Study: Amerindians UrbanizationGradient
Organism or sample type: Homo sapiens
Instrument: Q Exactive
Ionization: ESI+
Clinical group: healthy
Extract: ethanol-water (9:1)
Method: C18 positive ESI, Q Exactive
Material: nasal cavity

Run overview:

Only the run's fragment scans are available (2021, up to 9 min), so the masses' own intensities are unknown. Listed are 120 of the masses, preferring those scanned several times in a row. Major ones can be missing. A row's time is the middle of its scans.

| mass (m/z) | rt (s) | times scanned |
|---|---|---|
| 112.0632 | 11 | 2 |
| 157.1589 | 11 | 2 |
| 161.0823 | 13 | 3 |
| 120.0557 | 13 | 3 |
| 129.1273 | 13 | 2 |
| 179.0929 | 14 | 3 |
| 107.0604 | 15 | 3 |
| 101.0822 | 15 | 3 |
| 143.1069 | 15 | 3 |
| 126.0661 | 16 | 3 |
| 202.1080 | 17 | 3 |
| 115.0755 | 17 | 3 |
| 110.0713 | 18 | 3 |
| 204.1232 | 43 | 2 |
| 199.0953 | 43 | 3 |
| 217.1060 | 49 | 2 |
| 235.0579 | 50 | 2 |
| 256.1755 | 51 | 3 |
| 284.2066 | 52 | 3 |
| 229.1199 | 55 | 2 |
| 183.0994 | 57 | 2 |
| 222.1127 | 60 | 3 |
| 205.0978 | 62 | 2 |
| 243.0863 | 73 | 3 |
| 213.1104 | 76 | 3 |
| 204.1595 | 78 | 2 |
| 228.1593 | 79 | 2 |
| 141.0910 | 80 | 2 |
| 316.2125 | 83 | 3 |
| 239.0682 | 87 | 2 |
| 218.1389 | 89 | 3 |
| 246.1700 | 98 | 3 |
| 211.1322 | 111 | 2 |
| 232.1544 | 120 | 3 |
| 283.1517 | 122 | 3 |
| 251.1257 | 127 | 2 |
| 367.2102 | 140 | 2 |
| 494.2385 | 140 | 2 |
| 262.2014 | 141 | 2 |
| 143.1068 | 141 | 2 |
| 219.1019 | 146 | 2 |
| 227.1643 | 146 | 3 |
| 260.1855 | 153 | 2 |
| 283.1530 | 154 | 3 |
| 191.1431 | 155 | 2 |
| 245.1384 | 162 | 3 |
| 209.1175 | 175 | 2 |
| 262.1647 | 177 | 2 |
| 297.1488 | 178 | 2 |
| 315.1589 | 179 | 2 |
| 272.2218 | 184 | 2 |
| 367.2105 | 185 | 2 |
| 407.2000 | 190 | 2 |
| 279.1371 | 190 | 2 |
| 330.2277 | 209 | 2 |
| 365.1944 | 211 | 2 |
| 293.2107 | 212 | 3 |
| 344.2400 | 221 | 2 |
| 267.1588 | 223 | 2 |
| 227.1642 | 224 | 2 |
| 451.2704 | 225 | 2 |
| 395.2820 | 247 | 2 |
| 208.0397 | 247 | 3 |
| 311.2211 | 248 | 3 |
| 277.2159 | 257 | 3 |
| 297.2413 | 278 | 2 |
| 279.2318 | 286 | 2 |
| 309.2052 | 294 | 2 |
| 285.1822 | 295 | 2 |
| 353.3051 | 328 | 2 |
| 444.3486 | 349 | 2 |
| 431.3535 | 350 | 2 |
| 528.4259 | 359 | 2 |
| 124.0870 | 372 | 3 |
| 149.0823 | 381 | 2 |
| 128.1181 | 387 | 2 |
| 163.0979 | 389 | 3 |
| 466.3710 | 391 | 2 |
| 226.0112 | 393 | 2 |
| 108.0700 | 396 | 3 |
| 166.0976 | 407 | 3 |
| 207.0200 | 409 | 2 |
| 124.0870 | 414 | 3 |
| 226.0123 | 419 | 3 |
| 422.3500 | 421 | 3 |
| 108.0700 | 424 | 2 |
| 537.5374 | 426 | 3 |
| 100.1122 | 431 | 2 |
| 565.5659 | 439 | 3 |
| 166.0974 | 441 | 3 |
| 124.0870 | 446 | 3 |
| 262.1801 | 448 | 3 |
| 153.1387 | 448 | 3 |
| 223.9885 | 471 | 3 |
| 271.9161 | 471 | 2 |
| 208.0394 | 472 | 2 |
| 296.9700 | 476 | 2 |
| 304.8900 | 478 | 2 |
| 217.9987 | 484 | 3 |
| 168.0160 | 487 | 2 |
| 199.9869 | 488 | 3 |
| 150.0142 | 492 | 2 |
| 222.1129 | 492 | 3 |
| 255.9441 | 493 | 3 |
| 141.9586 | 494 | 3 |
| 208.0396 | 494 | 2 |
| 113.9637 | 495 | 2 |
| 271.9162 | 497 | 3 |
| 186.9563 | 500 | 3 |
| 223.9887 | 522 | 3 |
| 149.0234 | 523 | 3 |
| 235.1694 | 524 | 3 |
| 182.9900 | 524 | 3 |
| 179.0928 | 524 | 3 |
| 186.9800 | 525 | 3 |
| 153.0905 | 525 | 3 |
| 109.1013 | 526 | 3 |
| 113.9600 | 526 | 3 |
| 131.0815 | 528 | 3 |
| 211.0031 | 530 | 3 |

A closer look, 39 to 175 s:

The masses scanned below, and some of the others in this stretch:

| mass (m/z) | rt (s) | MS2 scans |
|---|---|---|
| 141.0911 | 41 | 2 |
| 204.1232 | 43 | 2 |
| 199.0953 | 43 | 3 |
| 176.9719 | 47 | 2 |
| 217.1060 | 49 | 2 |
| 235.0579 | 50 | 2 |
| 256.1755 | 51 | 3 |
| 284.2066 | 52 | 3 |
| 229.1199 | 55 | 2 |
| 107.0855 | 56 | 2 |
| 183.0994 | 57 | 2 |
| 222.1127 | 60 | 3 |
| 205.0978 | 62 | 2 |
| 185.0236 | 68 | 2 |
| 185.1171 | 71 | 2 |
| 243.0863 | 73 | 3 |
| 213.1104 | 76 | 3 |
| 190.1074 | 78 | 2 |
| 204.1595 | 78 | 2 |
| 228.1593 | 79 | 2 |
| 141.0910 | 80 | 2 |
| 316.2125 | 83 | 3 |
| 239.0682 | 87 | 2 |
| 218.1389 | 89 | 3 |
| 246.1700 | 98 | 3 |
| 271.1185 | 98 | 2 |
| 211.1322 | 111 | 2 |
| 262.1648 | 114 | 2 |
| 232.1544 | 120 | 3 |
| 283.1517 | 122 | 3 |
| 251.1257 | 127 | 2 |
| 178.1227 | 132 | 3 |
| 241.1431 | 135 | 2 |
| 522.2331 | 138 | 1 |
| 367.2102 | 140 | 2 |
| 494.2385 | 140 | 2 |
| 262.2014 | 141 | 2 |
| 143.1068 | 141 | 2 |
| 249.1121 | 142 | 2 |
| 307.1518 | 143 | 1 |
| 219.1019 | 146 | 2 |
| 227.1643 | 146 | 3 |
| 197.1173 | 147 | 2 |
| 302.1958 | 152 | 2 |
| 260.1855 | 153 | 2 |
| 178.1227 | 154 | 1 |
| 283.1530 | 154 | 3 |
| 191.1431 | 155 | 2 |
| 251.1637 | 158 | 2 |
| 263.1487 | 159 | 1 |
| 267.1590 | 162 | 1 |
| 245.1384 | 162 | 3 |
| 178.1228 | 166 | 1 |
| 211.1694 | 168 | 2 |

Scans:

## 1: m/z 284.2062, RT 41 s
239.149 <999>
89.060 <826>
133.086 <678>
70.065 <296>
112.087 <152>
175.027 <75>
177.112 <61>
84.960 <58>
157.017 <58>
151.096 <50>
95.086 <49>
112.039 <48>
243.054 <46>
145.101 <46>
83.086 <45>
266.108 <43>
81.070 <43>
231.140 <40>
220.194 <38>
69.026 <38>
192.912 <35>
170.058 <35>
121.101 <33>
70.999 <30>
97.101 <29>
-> The ion is C12H30NO6+. (p = 0.98).
Peaks:
239.149 = C10H23O6+
151.096 = C6H15O4+
145.101 = C11H13+
133.086 = C6H13O3+
95.086 = C7H11+
89.060 = C4H9O2+
83.086 = C6H11+
81.070 = C6H9+

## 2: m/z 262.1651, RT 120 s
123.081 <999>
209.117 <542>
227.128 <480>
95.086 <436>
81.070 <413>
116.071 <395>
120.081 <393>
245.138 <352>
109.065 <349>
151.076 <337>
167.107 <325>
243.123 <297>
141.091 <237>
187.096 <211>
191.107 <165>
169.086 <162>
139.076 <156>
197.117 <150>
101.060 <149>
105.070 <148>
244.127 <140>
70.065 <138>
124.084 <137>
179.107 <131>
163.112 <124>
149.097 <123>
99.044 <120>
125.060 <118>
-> The ion is C12H24NO5+. (p = 1.00).
Peaks:
245.138 = C12H21O5+
227.128 = C12H19O4+
209.117 = C12H17O3+
197.117 = C11H17O3+
191.107 = C12H15O2+
187.096 = C9H15O4+
179.107 = C11H15O2+
169.086 = C9H13O3+
167.107 = C10H15O2+
163.112 = C11H15O+
151.076 = C9H11O2+
149.097 = C10H13O+
141.091 = C8H13O2+
139.076 = C8H11O2+
125.060 = C7H9O2+
123.081 = C8H11O+
109.065 = C7H9O+
105.070 = C8H9+
101.060 = C5H9O2+
99.044 = C5H7O2+
95.086 = C7H11+
81.070 = C6H9+

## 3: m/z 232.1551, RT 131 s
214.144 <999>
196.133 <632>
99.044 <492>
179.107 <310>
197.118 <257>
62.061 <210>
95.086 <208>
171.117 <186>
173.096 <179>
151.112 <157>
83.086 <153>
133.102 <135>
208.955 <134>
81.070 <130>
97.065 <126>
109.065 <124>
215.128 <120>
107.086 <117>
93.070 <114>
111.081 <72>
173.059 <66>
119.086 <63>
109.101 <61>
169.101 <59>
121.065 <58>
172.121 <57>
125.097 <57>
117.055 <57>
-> The ion is C11H22NO4+. (p = 0.99).
Peaks:
215.128 = C11H19O4+
214.144 = C11H20NO3+
197.118 = C11H17O3+
196.133 = C11H18NO2+
179.107 = C11H15O2+
151.112 = C10H15O+
133.102 = C10H13+
121.065 = C8H9O+
119.086 = C9H11+
117.055 = C5H9O3+
111.081 = C7H11O+
109.101 = C8H13+
109.065 = C7H9O+
107.086 = C8H11+
99.044 = C5H7O2+
97.065 = C6H9O+
95.086 = C7H11+
93.070 = C7H9+
83.086 = C6H11+
81.070 = C6H9+
62.061 = C2H8NO+

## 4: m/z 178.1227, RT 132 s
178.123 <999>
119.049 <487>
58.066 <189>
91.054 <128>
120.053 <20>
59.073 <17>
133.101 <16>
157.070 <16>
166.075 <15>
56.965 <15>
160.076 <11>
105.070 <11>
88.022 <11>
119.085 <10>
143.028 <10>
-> The ion is C11H16NO+. (p = 1.00).
Ranked candidates for C11H16NO [M]+:
(2-formylphenyl)methyl-trimethylazanium, C[N+](C)(C)Cc1ccccc1C=O, p=16%
trimethyl(phenacyl)azanium, C[N+](C)(C)CC(=O)c1ccccc1, p=9%
(3-formylphenyl)methyl-trimethylazanium, C[N+](C)(C)Cc1cccc(C=O)c1, p=6%
other, p=69%
Peaks:
178.123 = C11H16NO+ (precursor)
119.049 = C8H7O+
91.054 = C7H7+
58.066 = C3H8N+

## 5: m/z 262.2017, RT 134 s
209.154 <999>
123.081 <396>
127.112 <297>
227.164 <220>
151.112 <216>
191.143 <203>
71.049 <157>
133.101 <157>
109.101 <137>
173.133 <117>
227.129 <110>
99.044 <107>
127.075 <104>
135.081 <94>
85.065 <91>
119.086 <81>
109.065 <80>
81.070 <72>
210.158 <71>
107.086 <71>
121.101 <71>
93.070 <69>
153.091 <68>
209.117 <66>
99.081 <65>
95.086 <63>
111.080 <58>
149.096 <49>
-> C13H28NO4+; most likely C13H24O4 as [M+NH4]+. No structure assigned. (p = 0.95).
Ranked candidates for C13H24O4 [M+NH4]+:
CC(=O)CCC(O)C1(C)CCC(C(C)(C)O)O1, p=11%
other, p=89%
Peaks:
227.164 = C13H23O3+
209.154 = C13H21O2+
191.143 = C13H19O+
173.133 = C13H17+
151.112 = C10H15O+
149.096 = C10H13O+
135.081 = C9H11O+
133.101 = C10H13+
127.112 = C8H15O+
127.075 = C7H11O2+
123.081 = C8H11O+
119.086 = C9H11+
111.080 = C7H11O+
109.101 = C8H13+
109.065 = C7H9O+
107.086 = C8H11+
99.081 = C6H11O+
99.044 = C5H7O2+
95.086 = C7H11+
93.070 = C7H9+
85.065 = C5H9O+
81.070 = C6H9+
71.049 = C4H7O+

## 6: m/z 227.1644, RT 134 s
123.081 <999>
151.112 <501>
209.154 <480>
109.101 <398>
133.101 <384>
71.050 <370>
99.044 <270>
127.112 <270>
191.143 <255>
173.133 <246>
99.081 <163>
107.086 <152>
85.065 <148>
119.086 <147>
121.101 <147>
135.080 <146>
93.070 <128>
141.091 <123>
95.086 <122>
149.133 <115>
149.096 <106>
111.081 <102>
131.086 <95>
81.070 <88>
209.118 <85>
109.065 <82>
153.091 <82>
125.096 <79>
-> Level 3: related to the [M+H]+ ion of 7-methylidene-10-oxo-4-propan-2-ylundec-5-enoic acid, C=C(C=CC(CCC(=O)O)C(C)C)CCC(C)=O, with -C2H2 (-26.0157 Da). That gives C13H22O3 ([M+H]+). The link is tentative.
Peaks:
209.154 = C13H21O2+
191.143 = C13H19O+
173.133 = C13H17+
153.091 = C9H13O2+
151.112 = C10H15O+
149.133 = C11H17+
149.096 = C10H13O+
141.091 = C8H13O2+
133.101 = C10H13+
131.086 = C10H11+
127.112 = C8H15O+
123.081 = C8H11O+
119.086 = C9H11+
111.081 = C7H11O+
109.101 = C8H13+
109.065 = C7H9O+
107.086 = C8H11+
99.044 = C5H7O2+
95.086 = C7H11+
93.070 = C7H9+
85.065 = C5H9O+
81.070 = C6H9+
71.050 = C4H7O+

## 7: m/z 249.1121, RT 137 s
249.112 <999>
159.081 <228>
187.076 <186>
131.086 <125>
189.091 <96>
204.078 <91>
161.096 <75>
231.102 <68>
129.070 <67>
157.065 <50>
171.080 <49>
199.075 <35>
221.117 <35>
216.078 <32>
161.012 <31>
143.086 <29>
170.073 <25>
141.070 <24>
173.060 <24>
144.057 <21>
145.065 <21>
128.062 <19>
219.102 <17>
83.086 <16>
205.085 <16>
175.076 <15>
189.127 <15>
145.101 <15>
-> The ion is C14H17O4+. (p = 1.00).
Peaks:
249.112 = C14H17O4+ (precursor)
231.102 = C14H15O3+
221.117 = C13H17O3+
219.102 = C13H15O3+
216.078 = C13H12O3+•
205.085 = C12H13O3+
204.078 = C12H12O3+•
199.075 = C13H11O2+
189.091 = C12H13O2+
187.076 = C12H11O2+
175.076 = C11H11O2+
173.060 = C11H9O2+
171.080 = C12H11O+
170.073 = C12H10O+•
161.096 = C11H13O+
159.081 = C11H11O+
157.065 = C11H9O+
145.101 = C11H13+
145.065 = C10H9O+
143.086 = C11H11+
141.070 = C11H9+
131.086 = C10H11+
129.070 = C10H9+
83.086 = C6H11+

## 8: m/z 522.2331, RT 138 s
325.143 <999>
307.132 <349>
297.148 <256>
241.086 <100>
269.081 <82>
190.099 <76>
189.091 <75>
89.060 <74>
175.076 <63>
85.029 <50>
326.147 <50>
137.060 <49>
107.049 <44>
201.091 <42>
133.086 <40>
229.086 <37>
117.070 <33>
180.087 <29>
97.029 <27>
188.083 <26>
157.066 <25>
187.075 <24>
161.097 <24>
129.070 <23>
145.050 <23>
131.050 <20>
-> C26H36NO10+; most likely C26H32O10 as [M+NH4]+. No structure assigned. (p = 0.96).
Peaks:
325.143 = C20H21O4+
297.148 = C19H21O3+
269.081 = C16H13O4+
241.086 = C15H13O3+
201.091 = C13H13O2+
189.091 = C12H13O2+
175.076 = C11H11O2+
137.060 = C8H9O2+
107.049 = C7H7O+
89.060 = C4H9O2+
85.029 = C4H5O2+

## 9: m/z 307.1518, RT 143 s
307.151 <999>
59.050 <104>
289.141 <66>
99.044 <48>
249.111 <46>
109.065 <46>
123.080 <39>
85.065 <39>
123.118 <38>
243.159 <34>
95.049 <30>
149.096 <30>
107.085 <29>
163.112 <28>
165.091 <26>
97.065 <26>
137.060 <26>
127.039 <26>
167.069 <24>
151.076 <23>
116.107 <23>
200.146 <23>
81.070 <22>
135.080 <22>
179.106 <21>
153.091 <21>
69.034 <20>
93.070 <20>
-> C15H24NaO5+; most likely C15H24O5 as [M+Na]+. No structure assigned. (p = 0.97).
Peaks:
307.151 = C15H24NaO5+ (precursor)
289.141 = C15H22NaO4+
243.159 = C13H23O4+
179.106 = C11H15O2+
167.069 = C7H12NaO3+
165.091 = C10H13O2+
163.112 = C11H15O+
153.091 = C9H13O2+
151.076 = C9H11O2+
149.096 = C10H13O+
137.060 = C8H9O2+
135.080 = C9H11O+
127.039 = C6H7O3+
123.118 = C9H15+
123.080 = C8H11O+
109.065 = C7H9O+
107.085 = C8H11+
99.044 = C5H7O2+
97.065 = C6H9O+
95.049 = C6H7O+
93.070 = C7H9+
85.065 = C5H9O+
81.070 = C6H9+
69.034 = C4H5O+
59.050 = C3H7O+

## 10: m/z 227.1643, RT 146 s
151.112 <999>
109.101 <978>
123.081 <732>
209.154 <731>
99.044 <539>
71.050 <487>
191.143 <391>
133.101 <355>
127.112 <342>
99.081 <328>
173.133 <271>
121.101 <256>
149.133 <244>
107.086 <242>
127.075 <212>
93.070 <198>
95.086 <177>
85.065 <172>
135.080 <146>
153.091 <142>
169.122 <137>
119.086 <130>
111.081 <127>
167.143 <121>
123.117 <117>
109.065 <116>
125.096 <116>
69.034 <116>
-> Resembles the [M+H]+ spectrum of 7-methylidene-10-oxo-4-propan-2-ylundec-5-enoic acid (C=C(C=CC(CCC(=O)O)C(C)C)CCC(C)=O, m/z 253.1798); the precursor differs by -C2H2. That gives C13H22O3 ([M+H]+). The link is tentative.
Peaks:
209.154 = C13H21O2+
191.143 = C13H19O+
173.133 = C13H17+
169.122 = C10H17O2+
167.143 = C11H19O+
153.091 = C9H13O2+
151.112 = C10H15O+
149.133 = C11H17+
133.101 = C10H13+
127.112 = C8H15O+
127.075 = C7H11O2+
123.117 = C9H15+
123.081 = C8H11O+
119.086 = C9H11+
111.081 = C7H11O+
109.101 = C8H13+
109.065 = C7H9O+
107.086 = C8H11+
99.044 = C5H7O2+
95.086 = C7H11+
93.070 = C7H9+
85.065 = C5H9O+
71.050 = C4H7O+

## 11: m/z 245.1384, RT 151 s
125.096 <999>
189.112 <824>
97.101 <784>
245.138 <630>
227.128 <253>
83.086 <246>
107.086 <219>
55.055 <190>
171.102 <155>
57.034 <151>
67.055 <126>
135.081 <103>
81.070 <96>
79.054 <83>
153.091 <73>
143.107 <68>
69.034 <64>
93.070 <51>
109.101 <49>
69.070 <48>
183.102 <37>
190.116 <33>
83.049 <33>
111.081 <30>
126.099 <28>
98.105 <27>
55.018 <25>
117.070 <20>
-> The ion is C12H21O5+. (p = 1.00).
Peaks:
245.138 = C12H21O5+ (precursor)
227.128 = C12H19O4+
189.112 = C9H17O4+
171.102 = C9H15O3+
153.091 = C9H13O2+
143.107 = C8H15O2+
135.081 = C9H11O+
109.101 = C8H13+
107.086 = C8H11+
97.101 = C7H13+
93.070 = C7H9+
83.086 = C6H11+
81.070 = C6H9+
79.054 = C6H7+
69.070 = C5H9+
69.034 = C4H5O+
67.055 = C5H7+
57.034 = C3H5O+
55.055 = C4H7+

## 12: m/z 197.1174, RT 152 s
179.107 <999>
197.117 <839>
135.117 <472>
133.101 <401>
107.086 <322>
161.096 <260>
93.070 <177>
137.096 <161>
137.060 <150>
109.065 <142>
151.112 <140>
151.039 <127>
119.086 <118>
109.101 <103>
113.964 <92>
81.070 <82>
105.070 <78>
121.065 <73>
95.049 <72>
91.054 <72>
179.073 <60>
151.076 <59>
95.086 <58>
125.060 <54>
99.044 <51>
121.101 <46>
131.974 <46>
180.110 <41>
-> C11H16O3, seen as [M+H]+. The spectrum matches Loliolide, CC1(C)CC(O)CC2(C)OC(=O)C=C12 (MSI level 2).
Peaks:
197.117 = C11H17O3+ (precursor)
179.107 = C11H15O2+
161.096 = C11H13O+
151.112 = C10H15O+
151.076 = C9H11O2+
137.096 = C9H13O+
137.060 = C8H9O2+
135.117 = C10H15+
133.101 = C10H13+
121.065 = C8H9O+
119.086 = C9H11+
109.101 = C8H13+
109.065 = C7H9O+
107.086 = C8H11+
105.070 = C8H9+
99.044 = C5H7O2+
95.086 = C7H11+
95.049 = C6H7O+
93.070 = C7H9+
91.054 = C7H7+
81.070 = C6H9+

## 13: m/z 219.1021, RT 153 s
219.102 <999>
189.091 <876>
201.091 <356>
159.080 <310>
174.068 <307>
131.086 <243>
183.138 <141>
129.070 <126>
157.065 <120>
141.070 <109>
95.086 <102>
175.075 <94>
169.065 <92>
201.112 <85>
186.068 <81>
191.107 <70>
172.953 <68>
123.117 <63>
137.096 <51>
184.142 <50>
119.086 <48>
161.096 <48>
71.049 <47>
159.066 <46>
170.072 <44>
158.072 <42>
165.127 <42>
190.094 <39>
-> The ion is C13H15O3+. (p = 1.00).
Peaks:
219.102 = C13H15O3+ (precursor)
201.091 = C13H13O2+
191.107 = C12H15O2+
189.091 = C12H13O2+
175.075 = C11H11O2+
174.068 = C11H10O2+•
169.065 = C12H9O+
161.096 = C11H13O+
159.080 = C11H11O+
157.065 = C11H9O+
141.070 = C11H9+
137.096 = C9H13O+
131.086 = C10H11+
129.070 = C10H9+
119.086 = C9H11+
95.086 = C7H11+
71.049 = C4H7O+

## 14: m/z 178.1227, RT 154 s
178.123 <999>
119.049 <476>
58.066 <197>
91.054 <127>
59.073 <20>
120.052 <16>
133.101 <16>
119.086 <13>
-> The ion is C11H16NO+. (p = 1.00).
Ranked candidates for C11H16NO [M]+:
(3-formylphenyl)methyl-trimethylazanium, C[N+](C)(C)Cc1cccc(C=O)c1, p=31%
(2-formylphenyl)methyl-trimethylazanium, C[N+](C)(C)Cc1ccccc1C=O, p=27%
trimethyl(phenacyl)azanium, C[N+](C)(C)CC(=O)c1ccccc1, p=16%
(4-formylphenyl)methyl-trimethylazanium, C[N+](C)(C)Cc1ccc(C=O)cc1, p=4%
other, p=22%
Peaks:
178.123 = C11H16NO+ (precursor)
119.049 = C8H7O+
91.054 = C7H7+
58.066 = C3H8N+

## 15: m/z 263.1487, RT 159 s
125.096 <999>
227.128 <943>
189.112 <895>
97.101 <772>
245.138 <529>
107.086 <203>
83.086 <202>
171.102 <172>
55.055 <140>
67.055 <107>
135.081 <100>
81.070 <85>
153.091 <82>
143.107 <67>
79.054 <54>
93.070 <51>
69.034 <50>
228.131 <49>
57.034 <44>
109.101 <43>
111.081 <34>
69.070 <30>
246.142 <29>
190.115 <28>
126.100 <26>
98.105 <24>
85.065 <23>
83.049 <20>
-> C12H22O6, [M+H]+: MG 9:1;O2 or an isomer (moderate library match). Only the carbons, unsaturation and extra oxygens of the chain are known.
Peaks:
245.138 = C12H21O5+
227.128 = C12H19O4+
189.112 = C9H17O4+
171.102 = C9H15O3+
153.091 = C9H13O2+
143.107 = C8H15O2+
135.081 = C9H11O+
111.081 = C7H11O+
109.101 = C8H13+
107.086 = C8H11+
97.101 = C7H13+
93.070 = C7H9+
83.086 = C6H11+
83.049 = C5H7O+
81.070 = C6H9+
79.054 = C6H7+
69.070 = C5H9+
69.034 = C4H5O+
67.055 = C5H7+
57.034 = C3H5O+
55.055 = C4H7+

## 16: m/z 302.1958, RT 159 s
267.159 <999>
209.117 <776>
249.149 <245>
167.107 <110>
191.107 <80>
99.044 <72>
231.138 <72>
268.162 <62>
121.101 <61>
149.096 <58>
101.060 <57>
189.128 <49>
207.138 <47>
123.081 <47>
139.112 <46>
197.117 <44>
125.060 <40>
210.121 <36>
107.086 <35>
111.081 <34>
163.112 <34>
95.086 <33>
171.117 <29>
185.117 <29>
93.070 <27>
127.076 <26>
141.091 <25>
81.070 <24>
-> The ion is C15H28NO5+. (p = 1.00).
Peaks:
267.159 = C15H23O4+
249.149 = C15H21O3+
231.138 = C15H19O2+
209.117 = C12H17O3+
207.138 = C13H19O2+
197.117 = C11H17O3+
191.107 = C12H15O2+
189.128 = C13H17O+
167.107 = C10H15O2+
149.096 = C10H13O+
139.112 = C9H15O+
125.060 = C7H9O2+
123.081 = C8H11O+
101.060 = C5H9O2+
99.044 = C5H7O2+

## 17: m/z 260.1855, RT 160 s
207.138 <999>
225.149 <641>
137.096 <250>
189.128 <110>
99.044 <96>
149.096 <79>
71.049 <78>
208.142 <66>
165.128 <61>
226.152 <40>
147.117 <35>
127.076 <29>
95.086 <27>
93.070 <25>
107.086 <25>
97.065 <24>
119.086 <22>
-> C13H26NO4+; most likely C13H22O4 as [M+NH4]+. No structure assigned. (p = 0.99).
Peaks:
225.149 = C13H21O3+
207.138 = C13H19O2+
189.128 = C13H17O+
165.128 = C11H17O+
149.096 = C10H13O+
137.096 = C9H13O+
99.044 = C5H7O2+
71.049 = C4H7O+

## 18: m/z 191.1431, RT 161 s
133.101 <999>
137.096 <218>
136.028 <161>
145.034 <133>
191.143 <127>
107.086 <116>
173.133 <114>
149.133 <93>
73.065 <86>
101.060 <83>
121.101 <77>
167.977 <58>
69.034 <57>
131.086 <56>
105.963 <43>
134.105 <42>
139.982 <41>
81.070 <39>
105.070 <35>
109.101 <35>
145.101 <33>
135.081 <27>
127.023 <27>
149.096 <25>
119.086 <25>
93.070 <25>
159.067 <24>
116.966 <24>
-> The ion is C13H19O+. (p = 1.00).
Peaks:
191.143 = C13H19O+ (precursor)
173.133 = C13H17+
149.133 = C11H17+
137.096 = C9H13O+
133.101 = C10H13+
131.086 = C10H11+
107.086 = C8H11+
73.065 = C4H9O+
69.034 = C4H5O+

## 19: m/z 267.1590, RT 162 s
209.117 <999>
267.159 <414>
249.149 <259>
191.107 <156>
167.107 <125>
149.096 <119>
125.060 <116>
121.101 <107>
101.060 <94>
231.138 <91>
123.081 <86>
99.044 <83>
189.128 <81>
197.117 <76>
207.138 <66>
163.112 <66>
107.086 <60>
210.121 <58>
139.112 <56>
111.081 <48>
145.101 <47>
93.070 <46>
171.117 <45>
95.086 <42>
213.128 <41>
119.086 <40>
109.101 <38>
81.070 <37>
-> The ion is C15H23O4+. (p = 1.00).
Peaks:
267.159 = C15H23O4+ (precursor)
249.149 = C15H21O3+
231.138 = C15H19O2+
213.128 = C15H17O+
209.117 = C12H17O3+
207.138 = C13H19O2+
197.117 = C11H17O3+
191.107 = C12H15O2+
189.128 = C13H17O+
171.117 = C13H15+
167.107 = C10H15O2+
163.112 = C11H15O+
149.096 = C10H13O+
145.101 = C11H13+
139.112 = C9H15O+
125.060 = C7H9O2+
123.081 = C8H11O+
119.086 = C9H11+
111.081 = C7H11O+
107.086 = C8H11+
101.060 = C5H9O2+
99.044 = C5H7O2+
95.086 = C7H11+
93.070 = C7H9+

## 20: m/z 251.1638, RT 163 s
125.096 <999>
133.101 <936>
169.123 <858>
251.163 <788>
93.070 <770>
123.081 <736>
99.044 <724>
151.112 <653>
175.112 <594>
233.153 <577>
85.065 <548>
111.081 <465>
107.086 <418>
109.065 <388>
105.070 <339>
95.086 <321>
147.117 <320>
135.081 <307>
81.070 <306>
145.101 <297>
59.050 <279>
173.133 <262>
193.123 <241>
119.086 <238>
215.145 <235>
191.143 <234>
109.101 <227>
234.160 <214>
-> The ion is C15H23O3+. (p = 1.00).
Peaks:
251.163 = C15H23O3+ (precursor)
234.160 = C15H22O2+•
233.153 = C15H21O2+
193.123 = C12H17O2+
191.143 = C13H19O+
175.112 = C12H15O+
173.133 = C13H17+
169.123 = C10H17O2+
151.112 = C10H15O+
147.117 = C11H15+
145.101 = C11H13+
135.081 = C9H11O+
133.101 = C10H13+
123.081 = C8H11O+
119.086 = C9H11+
111.081 = C7H11O+
109.101 = C8H13+
109.065 = C7H9O+
107.086 = C8H11+
105.070 = C8H9+
99.044 = C5H7O2+
95.086 = C7H11+
93.070 = C7H9+
85.065 = C5H9O+
81.070 = C6H9+
59.050 = C3H7O+

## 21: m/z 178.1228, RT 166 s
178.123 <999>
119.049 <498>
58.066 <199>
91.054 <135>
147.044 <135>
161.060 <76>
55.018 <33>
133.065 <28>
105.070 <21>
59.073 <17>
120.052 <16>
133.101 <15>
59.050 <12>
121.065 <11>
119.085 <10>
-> The ion is C11H16NO+. (p = 1.00).
Ranked candidates for C11H16NO [M]+:
(2-formylphenyl)methyl-trimethylazanium, C[N+](C)(C)Cc1ccccc1C=O, p=16%
trimethyl(phenacyl)azanium, C[N+](C)(C)CC(=O)c1ccccc1, p=9%
(3-formylphenyl)methyl-trimethylazanium, C[N+](C)(C)Cc1cccc(C=O)c1, p=6%
other, p=69%
Peaks:
178.123 = C11H16NO+ (precursor)
133.065 = C9H9O+
119.049 = C8H7O+
105.070 = C8H9+
91.054 = C7H7+
58.066 = C3H8N+
55.018 = C3H3O+

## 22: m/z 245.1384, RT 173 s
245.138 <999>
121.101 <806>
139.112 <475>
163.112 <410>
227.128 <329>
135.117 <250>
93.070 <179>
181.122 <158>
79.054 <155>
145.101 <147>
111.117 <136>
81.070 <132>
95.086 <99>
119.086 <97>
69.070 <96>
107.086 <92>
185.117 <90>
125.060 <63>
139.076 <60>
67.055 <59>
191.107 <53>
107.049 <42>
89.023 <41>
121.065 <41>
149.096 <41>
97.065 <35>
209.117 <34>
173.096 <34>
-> This mass peaks at the same time as that of scan 15, and the two masses fit one molecule, C12H22O6, as [M+H]+ there and [M+H-H2O]+ here. So this ion is probably C12H21O5+.
Peaks:
245.138 = C12H21O5+ (precursor)
227.128 = C12H19O4+
209.117 = C12H17O3+
191.107 = C12H15O2+
185.117 = C10H17O3+
181.122 = C11H17O2+
173.096 = C12H13O+
163.112 = C11H15O+
149.096 = C10H13O+
145.101 = C11H13+
139.112 = C9H15O+
139.076 = C8H11O2+
135.117 = C10H15+
125.060 = C7H9O2+
121.065 = C8H9O+
119.086 = C9H11+
111.117 = C8H15+
107.086 = C8H11+
107.049 = C7H7O+
97.065 = C6H9O+
95.086 = C7H11+
93.070 = C7H9+
89.023 = C3H5O3+
81.070 = C6H9+
79.054 = C6H7+
69.070 = C5H9+
67.055 = C5H7+

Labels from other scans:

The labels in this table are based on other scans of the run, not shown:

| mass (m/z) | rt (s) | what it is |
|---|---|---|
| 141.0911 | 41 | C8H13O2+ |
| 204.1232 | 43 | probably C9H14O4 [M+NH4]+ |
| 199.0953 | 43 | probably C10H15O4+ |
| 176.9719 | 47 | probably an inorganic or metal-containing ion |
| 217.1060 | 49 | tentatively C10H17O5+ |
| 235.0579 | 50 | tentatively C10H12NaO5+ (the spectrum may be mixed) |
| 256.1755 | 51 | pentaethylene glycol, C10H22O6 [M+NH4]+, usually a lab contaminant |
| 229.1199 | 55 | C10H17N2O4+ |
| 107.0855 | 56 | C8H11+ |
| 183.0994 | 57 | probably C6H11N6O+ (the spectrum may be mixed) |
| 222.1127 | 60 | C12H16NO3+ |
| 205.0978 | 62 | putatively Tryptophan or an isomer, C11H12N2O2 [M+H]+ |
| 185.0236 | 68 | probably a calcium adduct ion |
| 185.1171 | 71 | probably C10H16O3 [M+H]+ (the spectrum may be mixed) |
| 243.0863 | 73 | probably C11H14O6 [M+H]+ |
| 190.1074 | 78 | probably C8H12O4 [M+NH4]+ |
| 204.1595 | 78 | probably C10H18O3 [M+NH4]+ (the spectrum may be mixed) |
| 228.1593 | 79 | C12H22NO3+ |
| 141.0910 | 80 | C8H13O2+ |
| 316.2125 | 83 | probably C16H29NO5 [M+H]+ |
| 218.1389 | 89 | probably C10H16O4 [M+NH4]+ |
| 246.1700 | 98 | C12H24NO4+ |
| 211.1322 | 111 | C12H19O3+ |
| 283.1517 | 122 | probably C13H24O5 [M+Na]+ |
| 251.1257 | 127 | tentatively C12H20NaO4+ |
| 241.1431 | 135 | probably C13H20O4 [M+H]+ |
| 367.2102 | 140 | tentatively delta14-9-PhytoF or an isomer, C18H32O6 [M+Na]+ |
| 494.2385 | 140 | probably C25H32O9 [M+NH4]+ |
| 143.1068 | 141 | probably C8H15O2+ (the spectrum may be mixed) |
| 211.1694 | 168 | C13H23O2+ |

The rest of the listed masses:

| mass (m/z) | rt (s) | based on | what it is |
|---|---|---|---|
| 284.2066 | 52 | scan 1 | C12H30NO6+ |
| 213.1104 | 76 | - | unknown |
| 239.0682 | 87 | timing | probably [M+K]+ of the molecule that gives 218.1389 (C10H16O4) |
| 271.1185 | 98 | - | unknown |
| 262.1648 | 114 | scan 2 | C12H24NO5+ |
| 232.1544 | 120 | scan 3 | C11H22NO4+ |
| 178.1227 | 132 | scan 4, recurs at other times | C11H16NO+ (perhaps background, or a peak's tail) |
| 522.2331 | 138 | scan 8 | probably C26H32O10 [M+NH4]+ |
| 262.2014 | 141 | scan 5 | probably C13H24O4 [M+NH4]+ |
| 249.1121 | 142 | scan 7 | C14H17O4+ |
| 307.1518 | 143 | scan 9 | probably C15H24O5 [M+Na]+ |
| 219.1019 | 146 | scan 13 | C13H15O3+ |
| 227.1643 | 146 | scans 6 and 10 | probably C13H22O3 [M+H]+ |
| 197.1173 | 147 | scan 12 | putatively Loliolide, C11H16O3 [M+H]+ |
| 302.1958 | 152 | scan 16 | C15H28NO5+ |
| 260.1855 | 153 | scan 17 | probably C13H22O4 [M+NH4]+ |
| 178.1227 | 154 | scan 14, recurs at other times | C11H16NO+ (perhaps background, or a peak's tail) |
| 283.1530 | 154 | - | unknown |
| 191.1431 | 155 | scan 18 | C13H19O+ |
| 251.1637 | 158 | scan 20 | C15H23O3+ |
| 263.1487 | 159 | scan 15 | tentatively MG 9:1;O2 or an isomer, C12H22O6 [M+H]+ |
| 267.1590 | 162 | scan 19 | C15H23O4+ |
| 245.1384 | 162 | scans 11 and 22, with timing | probably [M+H-H2O]+ of the molecule that gives 263.1487 (tentatively MG 9:1;O2 or an isomer) |
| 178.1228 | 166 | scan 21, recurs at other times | C11H16NO+ (perhaps background, or a peak's tail) |

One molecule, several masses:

- At 89 s, 2 masses probably come from one molecule, C10H16O4: 218.1389 [M+NH4]+ and 239.0682 [M+K]+.
- At 159 s, 2 masses probably come from one molecule, tentatively MG 9:1;O2 or an isomer (C12H22O6): 263.1487 [M+H]+ and 245.1384 [M+H-H2O]+.